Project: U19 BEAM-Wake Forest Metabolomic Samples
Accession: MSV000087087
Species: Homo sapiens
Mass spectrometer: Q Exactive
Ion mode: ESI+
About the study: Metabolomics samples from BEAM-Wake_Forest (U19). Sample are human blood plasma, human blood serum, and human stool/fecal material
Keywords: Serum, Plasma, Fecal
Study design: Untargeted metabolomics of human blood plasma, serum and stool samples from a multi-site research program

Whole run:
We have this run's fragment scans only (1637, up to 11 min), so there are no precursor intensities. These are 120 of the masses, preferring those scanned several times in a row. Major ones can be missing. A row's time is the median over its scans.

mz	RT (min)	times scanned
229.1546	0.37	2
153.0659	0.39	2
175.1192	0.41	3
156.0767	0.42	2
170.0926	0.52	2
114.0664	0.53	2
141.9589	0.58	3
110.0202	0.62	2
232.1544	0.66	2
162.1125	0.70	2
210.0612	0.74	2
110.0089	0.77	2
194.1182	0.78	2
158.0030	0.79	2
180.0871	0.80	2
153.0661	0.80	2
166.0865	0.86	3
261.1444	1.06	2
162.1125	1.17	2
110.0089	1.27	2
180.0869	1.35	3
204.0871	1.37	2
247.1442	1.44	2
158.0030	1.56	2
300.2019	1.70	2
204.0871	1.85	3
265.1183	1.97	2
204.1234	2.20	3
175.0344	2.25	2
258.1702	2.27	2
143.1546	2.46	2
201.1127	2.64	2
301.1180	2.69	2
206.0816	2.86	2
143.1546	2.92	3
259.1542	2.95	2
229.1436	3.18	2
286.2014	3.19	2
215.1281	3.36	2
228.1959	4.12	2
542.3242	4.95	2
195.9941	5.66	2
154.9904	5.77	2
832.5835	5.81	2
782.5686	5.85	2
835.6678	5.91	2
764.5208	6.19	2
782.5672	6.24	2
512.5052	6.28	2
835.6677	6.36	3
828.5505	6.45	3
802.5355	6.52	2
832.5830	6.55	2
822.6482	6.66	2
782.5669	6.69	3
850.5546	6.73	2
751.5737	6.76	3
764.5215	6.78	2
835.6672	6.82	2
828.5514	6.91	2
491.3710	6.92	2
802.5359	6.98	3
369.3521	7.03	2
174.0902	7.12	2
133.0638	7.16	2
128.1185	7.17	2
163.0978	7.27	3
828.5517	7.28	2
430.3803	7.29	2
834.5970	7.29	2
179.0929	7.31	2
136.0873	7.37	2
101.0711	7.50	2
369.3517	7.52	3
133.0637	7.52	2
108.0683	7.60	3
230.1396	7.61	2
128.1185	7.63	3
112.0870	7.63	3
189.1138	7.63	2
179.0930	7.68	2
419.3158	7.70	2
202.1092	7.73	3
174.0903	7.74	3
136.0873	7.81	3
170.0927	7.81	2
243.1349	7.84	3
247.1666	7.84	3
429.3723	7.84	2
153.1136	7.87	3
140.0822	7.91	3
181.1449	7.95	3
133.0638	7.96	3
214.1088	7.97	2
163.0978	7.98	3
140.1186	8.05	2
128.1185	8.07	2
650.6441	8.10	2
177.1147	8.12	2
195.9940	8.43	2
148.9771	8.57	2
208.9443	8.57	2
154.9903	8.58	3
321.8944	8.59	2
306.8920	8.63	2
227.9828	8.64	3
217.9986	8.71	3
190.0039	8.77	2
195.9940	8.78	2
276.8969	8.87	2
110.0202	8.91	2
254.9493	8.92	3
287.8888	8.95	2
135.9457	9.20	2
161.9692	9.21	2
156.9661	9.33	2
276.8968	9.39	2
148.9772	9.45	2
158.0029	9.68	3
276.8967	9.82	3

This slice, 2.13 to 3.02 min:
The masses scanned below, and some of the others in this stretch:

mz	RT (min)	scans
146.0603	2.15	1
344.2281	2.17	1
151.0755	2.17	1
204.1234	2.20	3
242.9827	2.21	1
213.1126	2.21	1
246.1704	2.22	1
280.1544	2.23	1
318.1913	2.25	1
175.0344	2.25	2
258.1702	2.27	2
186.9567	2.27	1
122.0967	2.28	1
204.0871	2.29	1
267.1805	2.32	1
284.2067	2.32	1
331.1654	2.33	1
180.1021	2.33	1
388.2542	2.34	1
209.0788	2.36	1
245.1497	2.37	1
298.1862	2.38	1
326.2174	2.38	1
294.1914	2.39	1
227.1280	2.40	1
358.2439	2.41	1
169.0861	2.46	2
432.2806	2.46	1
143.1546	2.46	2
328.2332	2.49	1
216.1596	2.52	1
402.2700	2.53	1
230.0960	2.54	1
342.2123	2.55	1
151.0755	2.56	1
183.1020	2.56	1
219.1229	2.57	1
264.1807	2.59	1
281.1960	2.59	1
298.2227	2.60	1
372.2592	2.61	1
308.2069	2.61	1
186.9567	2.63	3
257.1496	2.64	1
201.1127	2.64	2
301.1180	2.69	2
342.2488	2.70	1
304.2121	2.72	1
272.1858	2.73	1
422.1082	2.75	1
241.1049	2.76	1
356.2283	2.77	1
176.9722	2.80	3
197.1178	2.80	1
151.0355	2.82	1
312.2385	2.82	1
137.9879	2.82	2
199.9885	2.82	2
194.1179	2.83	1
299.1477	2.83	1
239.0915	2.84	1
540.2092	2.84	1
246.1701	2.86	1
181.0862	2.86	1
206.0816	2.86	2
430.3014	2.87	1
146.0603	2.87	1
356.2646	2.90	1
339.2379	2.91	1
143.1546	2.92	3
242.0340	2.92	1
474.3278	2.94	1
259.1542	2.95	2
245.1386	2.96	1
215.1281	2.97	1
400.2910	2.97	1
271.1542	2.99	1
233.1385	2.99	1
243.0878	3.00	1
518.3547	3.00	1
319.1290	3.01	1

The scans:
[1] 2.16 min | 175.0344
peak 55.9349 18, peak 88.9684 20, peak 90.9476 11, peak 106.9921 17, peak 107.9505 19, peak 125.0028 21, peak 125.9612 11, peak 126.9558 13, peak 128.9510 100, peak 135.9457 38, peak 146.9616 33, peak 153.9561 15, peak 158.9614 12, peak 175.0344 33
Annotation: Likely inorganic or metal-containing ion.

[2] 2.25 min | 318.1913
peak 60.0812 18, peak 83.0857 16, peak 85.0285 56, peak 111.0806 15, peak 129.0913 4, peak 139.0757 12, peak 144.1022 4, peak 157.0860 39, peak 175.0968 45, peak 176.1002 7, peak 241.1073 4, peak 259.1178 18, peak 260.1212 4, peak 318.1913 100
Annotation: A weak lead: CAR 8:1;O2, C15H27NO6, [M+H]+.
Peak assignments: 60.0812: C3H10N+; 83.0857: C6H11+; 85.0285: C4H5O2+; 111.0806: C7H11O+; 129.0913: C7H13O2+; 139.0757: C8H11O2+; 144.1022: C7H14NO2+; 157.0860: C8H13O3+; 175.0968: C8H15O4+; 241.1073: C12H17O5+; 259.1178: C12H19O6+; 318.1913: C15H28NO6+ (precursor)

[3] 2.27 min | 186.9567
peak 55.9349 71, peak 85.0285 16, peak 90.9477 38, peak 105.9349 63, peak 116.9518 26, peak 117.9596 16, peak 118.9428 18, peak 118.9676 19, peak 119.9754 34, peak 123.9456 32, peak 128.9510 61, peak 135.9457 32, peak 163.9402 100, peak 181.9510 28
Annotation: Likely inorganic or metal-containing ion.

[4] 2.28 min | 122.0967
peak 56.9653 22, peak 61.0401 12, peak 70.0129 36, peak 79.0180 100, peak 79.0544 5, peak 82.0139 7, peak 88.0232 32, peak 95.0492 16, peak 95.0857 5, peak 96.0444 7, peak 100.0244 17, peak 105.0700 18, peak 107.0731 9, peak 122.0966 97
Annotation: Ion formula C8H12N+; adduct and structure open. May be an in-source fragment. Much of the strong signal is not assigned to this ion.

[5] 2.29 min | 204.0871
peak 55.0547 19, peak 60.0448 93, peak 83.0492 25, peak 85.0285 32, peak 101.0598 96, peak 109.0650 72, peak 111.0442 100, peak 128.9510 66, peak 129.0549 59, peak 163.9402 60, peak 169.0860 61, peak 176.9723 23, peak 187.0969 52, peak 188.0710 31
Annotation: Ion formula probably C8H14NO5+. The call may need more than this one scan.
Peak assignments: 55.0547: C4H7+; 60.0448: C2H6NO+; 83.0492: C5H7O+; 85.0285: C4H5O2+; 101.0598: C5H9O2+; 109.0650: C7H9O+; 111.0442: C6H7O2+; 129.0549: C6H9O3+
Structure candidates, most likely first: N-Acetyl-glucopyranosylamine, CC(=O)NC1OC(CO)C(O)C(O)C1O as [M+H-H2O]+ (0.06); CC(=O)NC1=CC(O)C(O)C(CO)O1 as [M+H]+ (0.04); none of these (0.90)

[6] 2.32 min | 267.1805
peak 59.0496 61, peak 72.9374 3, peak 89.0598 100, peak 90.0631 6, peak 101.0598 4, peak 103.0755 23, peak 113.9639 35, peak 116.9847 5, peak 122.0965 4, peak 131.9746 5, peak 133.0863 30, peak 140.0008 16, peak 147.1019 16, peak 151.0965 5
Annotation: Ion C12H27O6+, likely [M+H]+ of C12H26O6; structure open.
Peak assignments: 59.0496: C3H7O+; 89.0598: C4H9O2+; 103.0755: C5H11O2+; 133.0863: C6H13O3+; 147.1019: C7H15O3+; 151.0965: C6H15O4+
Structure candidates for C12H26O6 [M+H]+, most likely first: CC(O)COCCOCCOCCOCC(C)O (0.08); CC(CO)OCCOCCOCCOC(C)CO (0.05); OCCCOCCOCCOCCOCCCO (0.05); CC(CO)OCC(C)OCCOCCOCCO (in silico) (0.04); CC(O)COC(C)COCCOCCOCCO (in silico) (0.03); none of these (0.75)

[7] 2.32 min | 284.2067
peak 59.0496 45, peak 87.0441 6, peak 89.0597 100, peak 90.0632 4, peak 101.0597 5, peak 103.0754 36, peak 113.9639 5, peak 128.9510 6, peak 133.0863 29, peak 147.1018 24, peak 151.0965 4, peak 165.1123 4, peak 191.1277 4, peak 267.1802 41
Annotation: Elutes with scan 6, and the two masses fit one molecule, C12H26O6, as [M+H]+ there and [M+NH4]+ here. That would make the ion C12H30NO6+.
Peak assignments: 59.0496: C3H7O+; 87.0441: C4H7O2+; 89.0597: C4H9O2+; 101.0597: C5H9O2+; 103.0754: C5H11O2+; 133.0863: C6H13O3+; 147.1018: C7H15O3+; 151.0965: C6H15O4+; 191.1277: C9H19O4+; 267.1802: C12H27O6+
Structure candidates for C12H26O6 [M+NH4]+, most likely first: CC(CO)OCC(C)OCCOCCOCCO (in silico) (0.05); CC(O)COC(C)COCCOCCOCCO (in silico) (0.05); COCCOCCOCCOCCOC(C)CO (0.03); none of these (0.87)

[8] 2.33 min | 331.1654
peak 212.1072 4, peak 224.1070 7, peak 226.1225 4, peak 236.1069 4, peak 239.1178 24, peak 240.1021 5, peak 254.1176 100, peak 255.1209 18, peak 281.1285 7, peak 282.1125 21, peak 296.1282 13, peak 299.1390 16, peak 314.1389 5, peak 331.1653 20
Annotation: Ion C18H23N2O4+, likely [M+H]+ of C18H22N2O4; structure open.
Peak assignments: 212.1072: C14H14NO+; 224.1070: C15H14NO+; 226.1225: C15H16NO+; 239.1178: C15H15N2O+; 240.1021: C15H14NO2+; 254.1176: C16H16NO2+; 281.1285: C17H17N2O2+; 282.1125: C17H16NO3+; 296.1282: C18H18NO3+; 299.1390: C17H19N2O3+; 314.1389: C18H20NO4+; 331.1653: C18H23N2O4+ (precursor)

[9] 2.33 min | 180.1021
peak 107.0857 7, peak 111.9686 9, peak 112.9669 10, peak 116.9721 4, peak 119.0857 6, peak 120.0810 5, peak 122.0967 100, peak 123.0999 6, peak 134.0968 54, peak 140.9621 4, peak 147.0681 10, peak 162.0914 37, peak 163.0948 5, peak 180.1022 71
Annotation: Ion C10H14NO2+, likely [M+H]+ of C10H13NO2; structure open. Likely class: Benzene and substituted derivatives.
Peak assignments: 107.0857: C8H11+; 119.0857: C9H11+; 120.0810: C8H10N+; 122.0967: C8H12N+; 134.0968: C9H12N+; 147.0681: C9H9NO+•; 162.0914: C10H12NO+; 180.1022: C10H14NO2+ (precursor)

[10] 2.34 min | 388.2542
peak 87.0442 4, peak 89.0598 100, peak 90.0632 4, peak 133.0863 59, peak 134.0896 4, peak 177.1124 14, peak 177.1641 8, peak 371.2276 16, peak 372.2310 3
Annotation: [M+NH4]+ of C16H34O9, probably Octaethylene glycol, OCCOCCOCCOCCOCCOCCOCCOCCO. Likely class: Organooxygen compounds.
Peak assignments: 89.0598: C4H9O2+ (*CCOCCO); 133.0863: C6H13O3+ (*CCOCCOCCO); 177.1124: C8H17O4+ (*CCOCCOCCOCCO); 177.1641: C13H21+; 371.2276: C16H35O9+
Structure candidates for C16H34O9 [M+NH4]+, most likely first: Octaethylene glycol, OCCOCCOCCOCCOCCOCCOCCOCCO (0.74); none of these (0.26)

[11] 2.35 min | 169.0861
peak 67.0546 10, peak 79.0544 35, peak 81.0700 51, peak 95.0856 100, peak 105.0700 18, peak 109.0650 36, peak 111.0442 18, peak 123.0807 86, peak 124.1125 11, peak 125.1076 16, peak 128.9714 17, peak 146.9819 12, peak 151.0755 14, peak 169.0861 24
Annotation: Ion formula C9H13O3+; adduct and structure open.
Peak assignments: 67.0546: C5H7+; 79.0544: C6H7+; 81.0700: C6H9+; 95.0856: C7H11+; 105.0700: C8H9+; 109.0650: C7H9O+; 111.0442: C6H7O2+; 123.0807: C8H11O+; 151.0755: C9H11O2+; 169.0861: C9H13O3+ (precursor)

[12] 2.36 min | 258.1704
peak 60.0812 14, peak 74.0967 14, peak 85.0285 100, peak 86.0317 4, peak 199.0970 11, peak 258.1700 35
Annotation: acylcarnitine; CAR 6:1; C13H23NO4; [M+H]+. The chain is known only by its carbons and double bonds.
Peak assignments: 60.0812: C3H10N+; 74.0967: C4H12N+; 85.0285: C4H5O2+; 199.0970: C10H15O4+; 258.1700: C13H24NO4+ (precursor)

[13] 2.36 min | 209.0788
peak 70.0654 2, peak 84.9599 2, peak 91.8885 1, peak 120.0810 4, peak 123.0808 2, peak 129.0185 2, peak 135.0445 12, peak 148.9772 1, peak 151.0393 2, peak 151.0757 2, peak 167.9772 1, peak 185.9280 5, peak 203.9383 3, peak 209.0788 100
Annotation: Low-mass fragments fit 129.0185 C5H5O4+, 123.0808 C8H11O+, 70.0654 C4H8N+. No confident formula. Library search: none.

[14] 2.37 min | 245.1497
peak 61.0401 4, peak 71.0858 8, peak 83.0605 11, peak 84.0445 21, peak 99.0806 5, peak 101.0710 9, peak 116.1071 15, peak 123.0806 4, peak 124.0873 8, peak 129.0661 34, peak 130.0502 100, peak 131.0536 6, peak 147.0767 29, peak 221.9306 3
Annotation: C11H20N2O4, [M+H]+, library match (level 2). SMILES CCCCCC(=O)NC(CCC(N)=O)C(=O)O Regioisomers cannot be ruled out by MS2.
Peak assignments: 71.0858: C5H11+ (*CCCCC); 83.0605: C4H7N2+; 84.0445: C4H6NO+; 99.0806: C6H11O+ (*C(=O)CCCCC); 101.0710: C4H9N2O+; 116.1071: C6H14NO+ (*NC(=O)CCCCC); 129.0661: C5H9N2O2+; 130.0502: C5H8NO3+ (*C(CCC(N)=O)C(=O)O); 147.0767: C5H11N2O3+ (*NC(CCC(N)=O)C(=O)O)

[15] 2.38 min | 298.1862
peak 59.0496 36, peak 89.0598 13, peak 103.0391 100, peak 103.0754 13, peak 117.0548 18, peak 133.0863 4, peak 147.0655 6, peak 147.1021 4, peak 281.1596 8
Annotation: Ion C12H28NO7+, likely [M+NH4]+ of C12H24O7; structure open.
Peak assignments: 59.0496: C3H7O+; 89.0598: C4H9O2+; 103.0391: C4H7O3+; 103.0754: C5H11O2+; 117.0548: C5H9O3+; 147.0655: C6H11O4+; 281.1596: C12H25O7+
Structure candidates for C12H24O7 [M+NH4]+, most likely first: COCCOCCOCCOCCOCC(=O)OC (0.25); COCCOCCOCCOCC(=O)OCCOC (in silico) (0.07); none of these (0.68)

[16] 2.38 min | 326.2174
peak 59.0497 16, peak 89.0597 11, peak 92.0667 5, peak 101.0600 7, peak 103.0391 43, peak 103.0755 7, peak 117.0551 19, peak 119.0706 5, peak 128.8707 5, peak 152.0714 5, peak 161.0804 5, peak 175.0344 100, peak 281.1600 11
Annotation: Ion formula probably C14H32NO7+. A better scan would help confirm this. Much of the strong signal is not assigned to this ion.

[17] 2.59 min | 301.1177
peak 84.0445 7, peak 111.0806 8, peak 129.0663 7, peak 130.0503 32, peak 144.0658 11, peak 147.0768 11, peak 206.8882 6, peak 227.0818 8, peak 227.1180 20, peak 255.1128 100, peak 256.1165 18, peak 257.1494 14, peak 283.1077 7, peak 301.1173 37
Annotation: Ion formula probably C16H17N2O4+. A better scan would help confirm this.
Peak assignments: 84.0445: C4H6NO+; 111.0806: C7H11O+; 129.0663: C5H9N2O2+; 130.0503: C5H8NO3+; 144.0658: C6H10NO3+; 147.0768: C5H11N2O3+; 227.0818: C13H11N2O2+; 227.1180: C14H15N2O+; 255.1128: C15H15N2O2+; 283.1077: C16H15N2O3+; 301.1173: C16H17N2O4+ (precursor)

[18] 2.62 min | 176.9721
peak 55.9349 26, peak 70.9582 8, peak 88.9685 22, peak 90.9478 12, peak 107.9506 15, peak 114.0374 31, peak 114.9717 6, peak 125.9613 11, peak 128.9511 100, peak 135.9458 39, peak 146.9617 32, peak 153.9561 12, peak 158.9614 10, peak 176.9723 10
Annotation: Likely inorganic or metal-containing ion.

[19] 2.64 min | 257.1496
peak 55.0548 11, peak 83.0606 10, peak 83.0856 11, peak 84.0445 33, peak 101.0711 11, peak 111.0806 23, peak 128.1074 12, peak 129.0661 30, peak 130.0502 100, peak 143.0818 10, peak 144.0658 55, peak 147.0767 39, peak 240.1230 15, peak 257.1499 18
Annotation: Ion C12H21N2O4+, likely [M+H]+ of C12H20N2O4; structure open.
Peak assignments: 55.0548: C4H7+; 83.0606: C4H7N2+; 83.0856: C6H11+; 84.0445: C4H6NO+; 101.0711: C4H9N2O+; 111.0806: C7H11O+; 128.1074: C7H14NO+; 129.0661: C5H9N2O2+; 130.0502: C5H8NO3+; 143.0818: C6H11N2O2+; 144.0658: C6H10NO3+; 147.0767: C5H11N2O3+; 240.1230: C12H18NO4+; 257.1499: C12H21N2O4+ (precursor)
Structure candidates for C12H20N2O4 [M+H]+, most likely first: N(2)-[(2E)-3-methylhex-2-enoyl]-glutamine, CCCC(C)=CC(=O)NC(CCC(N)=O)C(=O)O (0.17); 5-amino-2-(hept-2-enoylamino)-5-oxopentanoic acid, CCCCC=CC(=O)NC(CCC(N)=O)C(=O)O (in silico) (0.06); none of these (0.77)

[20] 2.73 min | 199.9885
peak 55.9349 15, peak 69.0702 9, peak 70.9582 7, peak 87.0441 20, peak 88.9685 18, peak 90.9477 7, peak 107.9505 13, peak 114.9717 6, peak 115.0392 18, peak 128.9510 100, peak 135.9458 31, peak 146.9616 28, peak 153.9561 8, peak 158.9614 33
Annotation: Likely inorganic or metal-containing ion.

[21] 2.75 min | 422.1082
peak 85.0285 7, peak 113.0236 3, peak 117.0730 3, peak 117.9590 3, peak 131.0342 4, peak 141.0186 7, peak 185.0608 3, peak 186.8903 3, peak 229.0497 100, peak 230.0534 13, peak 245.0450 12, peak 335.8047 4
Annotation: Ion C19H20NO10+, likely [M+NH4]+ of C19H16O10; structure open.
Peak assignments: 85.0285: C4H5O2+; 131.0342: C5H7O4+; 141.0186: C6H5O4+; 229.0497: C13H9O4+; 245.0450: C13H9O5+
Structure candidates for C19H16O10 [M+NH4]+, most likely first: urolithin A 8-O-glucuronide, O=C(O)C1OC(Oc2ccc3c(c2)c(=O)oc2cc(O)ccc23)C(O)C(O)C1O (0.10); O=C(O)C1OC(Oc2ccc3c(c2)oc(=O)c2cc(O)ccc23)C(O)C(O)C1O (0.04); O=C(O)C1OC(Oc2ccc3c(c2)oc(=O)c2ccc(O)cc23)C(O)C(O)C1O (0.04); none of these (0.82)

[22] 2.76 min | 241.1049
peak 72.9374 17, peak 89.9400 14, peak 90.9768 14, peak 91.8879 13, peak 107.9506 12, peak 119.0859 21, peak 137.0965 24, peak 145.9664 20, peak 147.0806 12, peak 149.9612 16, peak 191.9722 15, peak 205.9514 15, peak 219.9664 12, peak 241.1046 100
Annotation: Ion formula C10H18NaO5+; adduct and structure open. This ion alone may not settle the call.

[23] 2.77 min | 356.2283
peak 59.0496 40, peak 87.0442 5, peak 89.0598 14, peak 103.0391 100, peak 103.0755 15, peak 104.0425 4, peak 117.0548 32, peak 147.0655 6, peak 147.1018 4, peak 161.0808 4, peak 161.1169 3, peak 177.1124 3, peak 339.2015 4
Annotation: Tentatively CCOC(=O)COCCOCCOCCOCCOCCOC or a related isomer (C15H30O8, [M+NH4]+). Likely class: Carboxylic acids and derivatives.
Peak assignments: 59.0496: C3H7O+; 87.0442: C4H7O2+; 89.0598: C4H9O2+; 103.0391: C4H7O3+; 103.0755: C5H11O2+; 117.0548: C5H9O3+; 147.0655: C6H11O4+; 147.1018: C7H15O3+
Structure candidates for C15H30O8 [M+NH4]+, most likely first: CCOCCOCCOCCOCCOCCOCC(=O)OC (0.06); CCOC(=O)COCCOCCOCCOCCOCCOC (0.06); none of these (0.88)

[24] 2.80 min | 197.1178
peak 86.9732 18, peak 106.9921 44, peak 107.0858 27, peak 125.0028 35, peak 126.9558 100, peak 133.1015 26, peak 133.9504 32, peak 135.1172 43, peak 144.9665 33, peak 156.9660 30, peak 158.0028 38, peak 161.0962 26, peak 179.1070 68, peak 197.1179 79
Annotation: Ion C11H17O3+, likely [M+H]+ of C11H16O3; structure open. Much of the strong signal is not assigned to this ion.

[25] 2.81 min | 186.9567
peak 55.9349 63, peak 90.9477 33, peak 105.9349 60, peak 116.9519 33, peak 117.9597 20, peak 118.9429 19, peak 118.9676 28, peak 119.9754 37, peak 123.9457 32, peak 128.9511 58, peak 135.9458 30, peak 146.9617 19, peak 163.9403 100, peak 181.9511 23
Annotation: Likely inorganic or metal-containing ion.

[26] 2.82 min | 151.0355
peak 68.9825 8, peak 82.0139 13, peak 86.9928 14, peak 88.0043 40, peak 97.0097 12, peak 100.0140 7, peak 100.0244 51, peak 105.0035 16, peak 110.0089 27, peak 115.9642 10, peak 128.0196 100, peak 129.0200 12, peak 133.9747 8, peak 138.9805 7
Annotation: Probably not a sample metabolite as such: magnesium adduct ion, MgC5H7N2O2+. A better scan would help confirm this.

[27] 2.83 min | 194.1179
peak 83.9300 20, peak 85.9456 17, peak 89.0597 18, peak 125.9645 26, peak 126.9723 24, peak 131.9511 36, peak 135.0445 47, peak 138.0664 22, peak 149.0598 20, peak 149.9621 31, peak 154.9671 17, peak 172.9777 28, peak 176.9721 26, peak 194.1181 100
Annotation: Ion formula C11H16NO2+; adduct and structure open. A better scan would help confirm this. Much of the strong signal is not assigned to this ion.

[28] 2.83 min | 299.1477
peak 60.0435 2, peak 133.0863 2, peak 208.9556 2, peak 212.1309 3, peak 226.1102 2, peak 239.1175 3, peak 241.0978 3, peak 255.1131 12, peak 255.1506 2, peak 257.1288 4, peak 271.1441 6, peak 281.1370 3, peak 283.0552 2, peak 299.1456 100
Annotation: Ion formula probably C13H24NaO6+. This ion alone may not settle the call.

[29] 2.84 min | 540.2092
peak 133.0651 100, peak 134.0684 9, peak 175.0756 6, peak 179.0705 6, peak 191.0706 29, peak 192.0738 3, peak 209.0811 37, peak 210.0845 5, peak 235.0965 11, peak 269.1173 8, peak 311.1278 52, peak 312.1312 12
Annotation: Ion formula probably C25H34NO12+.
Peak assignments: 133.0651: C9H9O+; 175.0756: C11H11O2+; 179.0705: C10H11O3+; 191.0706: C11H11O3+; 209.0811: C11H13O4+; 235.0965: C13H15O4+; 269.1173: C17H17O3+; 311.1278: C19H19O4+

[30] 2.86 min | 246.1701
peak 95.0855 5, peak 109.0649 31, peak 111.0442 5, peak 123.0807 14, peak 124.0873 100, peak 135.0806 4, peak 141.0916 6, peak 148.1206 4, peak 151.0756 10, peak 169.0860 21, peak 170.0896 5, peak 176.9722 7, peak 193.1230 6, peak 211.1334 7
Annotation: Ion C12H24NO4+, likely [M+NH4]+ of C12H20O4; structure open.

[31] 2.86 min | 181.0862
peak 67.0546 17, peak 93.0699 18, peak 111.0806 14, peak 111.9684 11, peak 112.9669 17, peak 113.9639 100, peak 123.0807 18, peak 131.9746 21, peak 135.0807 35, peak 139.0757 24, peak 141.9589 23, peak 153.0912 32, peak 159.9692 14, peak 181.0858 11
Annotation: Ion formula probably C10H13O3+.

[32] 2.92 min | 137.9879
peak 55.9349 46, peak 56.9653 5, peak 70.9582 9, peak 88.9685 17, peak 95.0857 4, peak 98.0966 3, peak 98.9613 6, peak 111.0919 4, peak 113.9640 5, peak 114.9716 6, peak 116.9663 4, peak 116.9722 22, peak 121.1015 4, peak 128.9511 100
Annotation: Likely inorganic or metal-containing ion.

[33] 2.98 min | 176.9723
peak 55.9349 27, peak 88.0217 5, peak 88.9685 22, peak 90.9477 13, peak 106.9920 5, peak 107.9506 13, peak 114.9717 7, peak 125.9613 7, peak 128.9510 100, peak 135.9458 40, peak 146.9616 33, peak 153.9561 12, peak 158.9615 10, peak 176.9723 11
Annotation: Likely inorganic or metal-containing ion.

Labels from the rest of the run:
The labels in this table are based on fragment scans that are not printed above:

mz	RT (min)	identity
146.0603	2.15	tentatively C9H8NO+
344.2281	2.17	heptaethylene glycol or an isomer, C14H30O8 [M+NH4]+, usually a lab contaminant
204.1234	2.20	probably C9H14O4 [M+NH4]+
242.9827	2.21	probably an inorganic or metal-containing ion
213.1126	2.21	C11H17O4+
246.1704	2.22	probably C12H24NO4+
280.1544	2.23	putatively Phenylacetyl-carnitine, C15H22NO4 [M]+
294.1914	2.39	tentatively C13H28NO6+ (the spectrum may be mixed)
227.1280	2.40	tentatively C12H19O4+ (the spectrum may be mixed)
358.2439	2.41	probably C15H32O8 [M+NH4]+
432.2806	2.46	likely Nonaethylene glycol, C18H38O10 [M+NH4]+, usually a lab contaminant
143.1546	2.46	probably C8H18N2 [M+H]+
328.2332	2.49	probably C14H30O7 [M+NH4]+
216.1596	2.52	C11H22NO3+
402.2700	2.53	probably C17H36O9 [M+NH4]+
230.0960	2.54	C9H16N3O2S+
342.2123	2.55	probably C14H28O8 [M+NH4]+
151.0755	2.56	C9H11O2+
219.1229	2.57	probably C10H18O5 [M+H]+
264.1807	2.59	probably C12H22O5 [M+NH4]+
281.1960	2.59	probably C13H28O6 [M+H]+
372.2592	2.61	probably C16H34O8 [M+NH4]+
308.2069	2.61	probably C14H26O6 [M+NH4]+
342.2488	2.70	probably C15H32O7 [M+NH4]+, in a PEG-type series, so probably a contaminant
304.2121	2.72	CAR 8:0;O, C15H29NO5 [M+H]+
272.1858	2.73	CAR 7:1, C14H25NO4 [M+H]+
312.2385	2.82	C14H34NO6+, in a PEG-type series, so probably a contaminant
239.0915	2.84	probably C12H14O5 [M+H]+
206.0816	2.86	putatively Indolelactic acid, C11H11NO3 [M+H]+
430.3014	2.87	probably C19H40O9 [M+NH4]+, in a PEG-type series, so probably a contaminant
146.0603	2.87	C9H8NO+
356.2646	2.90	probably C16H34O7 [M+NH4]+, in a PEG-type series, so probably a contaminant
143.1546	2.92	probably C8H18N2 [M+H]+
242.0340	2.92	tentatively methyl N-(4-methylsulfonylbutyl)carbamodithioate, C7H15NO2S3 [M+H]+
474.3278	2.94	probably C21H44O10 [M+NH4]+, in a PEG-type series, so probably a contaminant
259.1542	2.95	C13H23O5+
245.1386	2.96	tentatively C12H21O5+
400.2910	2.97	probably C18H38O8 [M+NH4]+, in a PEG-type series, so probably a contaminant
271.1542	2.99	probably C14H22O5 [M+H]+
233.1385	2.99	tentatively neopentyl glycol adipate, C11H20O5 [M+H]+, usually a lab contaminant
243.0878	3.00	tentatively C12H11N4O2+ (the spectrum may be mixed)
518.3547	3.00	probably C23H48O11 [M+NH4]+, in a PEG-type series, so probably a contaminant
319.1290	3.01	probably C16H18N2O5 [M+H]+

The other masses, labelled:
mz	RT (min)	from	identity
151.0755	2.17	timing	probably [M+H-2H2O]+ of the molecule that gives 204.1234 (C9H14O4)
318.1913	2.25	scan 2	tentatively CAR 8:1;O2, C15H27NO6 [M+H]+
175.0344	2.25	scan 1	probably an inorganic or metal-containing ion
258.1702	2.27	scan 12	CAR 6:1, C13H23NO4 [M+H]+
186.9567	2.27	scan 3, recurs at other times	probably an inorganic or metal-containing ion (perhaps background, or a peak's tail)
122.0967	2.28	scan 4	probably C8H12N+ (the spectrum may be mixed)
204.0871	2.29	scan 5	tentatively C8H14NO5+
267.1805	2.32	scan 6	probably C12H26O6 [M+H]+
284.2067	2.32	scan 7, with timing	probably [M+NH4]+ of the molecule that gives 267.1805 (C12H26O6)
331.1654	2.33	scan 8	probably C18H22N2O4 [M+H]+
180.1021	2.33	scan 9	probably C10H13NO2 [M+H]+
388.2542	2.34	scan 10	likely Octaethylene glycol, C16H34O9 [M+NH4]+, usually a lab contaminant
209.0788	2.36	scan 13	unlabelled
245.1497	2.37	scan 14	putatively CCCCCC(=O)NC(CCC(N)=O)C(=O)O, C11H20N2O4 [M+H]+
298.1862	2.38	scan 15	probably C12H24O7 [M+NH4]+
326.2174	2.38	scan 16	tentatively C14H32NO7+ (the spectrum may be mixed)
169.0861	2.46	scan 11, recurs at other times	C9H13O3+ (perhaps background, or a peak's tail)
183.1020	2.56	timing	probably [M+H-2H2O]+ of the molecule that gives 219.1229 (C10H18O5)
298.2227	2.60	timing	probably [M+NH4]+ of the molecule that gives 281.1960 (C13H28O6)
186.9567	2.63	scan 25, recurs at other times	probably an inorganic or metal-containing ion (perhaps background, or a peak's tail)
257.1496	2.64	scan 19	probably C12H20N2O4 [M+H]+
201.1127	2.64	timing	probably [M+H-H2O]+ of the molecule that gives 219.1229 (C10H18O5)
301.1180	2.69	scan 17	tentatively C16H17N2O4+
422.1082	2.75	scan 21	probably C19H16O10 [M+NH4]+
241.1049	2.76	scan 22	probably C10H18NaO5+
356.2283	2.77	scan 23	tentatively CCOC(=O)COCCOCCOCCOCCOCCOC or an isomer, C15H30O8 [M+NH4]+, usually a lab contaminant
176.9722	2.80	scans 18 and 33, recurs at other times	probably an inorganic or metal-containing ion (perhaps background, or a peak's tail)
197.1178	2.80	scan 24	probably C11H16O3 [M+H]+ (the spectrum may be mixed)
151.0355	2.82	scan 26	probably a magnesium adduct ion
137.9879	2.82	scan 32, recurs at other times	probably an inorganic or metal-containing ion (perhaps background, or a peak's tail)
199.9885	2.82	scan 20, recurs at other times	probably an inorganic or metal-containing ion (perhaps background, or a peak's tail)
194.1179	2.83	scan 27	probably C11H16NO2+ (the spectrum may be mixed)
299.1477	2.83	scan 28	tentatively C13H24NaO6+
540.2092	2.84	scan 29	tentatively C25H34NO12+
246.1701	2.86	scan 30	probably C12H20O4 [M+NH4]+
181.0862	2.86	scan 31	tentatively C10H13O3+
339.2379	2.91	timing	probably [M+H]+ of the molecule that gives 356.2646 (C16H34O7), in a PEG-type series, so probably a contaminant
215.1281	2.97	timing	probably [M+H-H2O]+ of the molecule that gives 233.1385 (tentatively neopentyl glycol adipate), usually a lab contaminant

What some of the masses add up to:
- At 2.20 min, 2 masses probably come from one molecule, C9H14O4: 204.1234 [M+NH4]+ and 151.0755 [M+H-2H2O]+.
- At 2.32 min, 2 masses probably come from one molecule, C12H26O6: 267.1805 [M+H]+ and 284.2067 [M+NH4]+.
- At 2.57 min, 3 masses probably come from one molecule, C10H18O5: 219.1229 [M+H]+, 201.1127 [M+H-H2O]+ and 183.1020 [M+H-2H2O]+.
- At 2.59 min, 2 masses probably come from one molecule, C13H28O6: 281.1960 [M+H]+ and 298.2227 [M+NH4]+.
- At 2.90 min, 2 masses probably come from one molecule, C16H34O7, in a PEG-type series, so probably a contaminant: 356.2646 [M+NH4]+ and 339.2379 [M+H]+.
- At 2.99 min, 2 masses probably come from one molecule, tentatively neopentyl glycol adipate (C11H20O5), usually a lab contaminant: 233.1385 [M+H]+ and 215.1281 [M+H-H2O]+.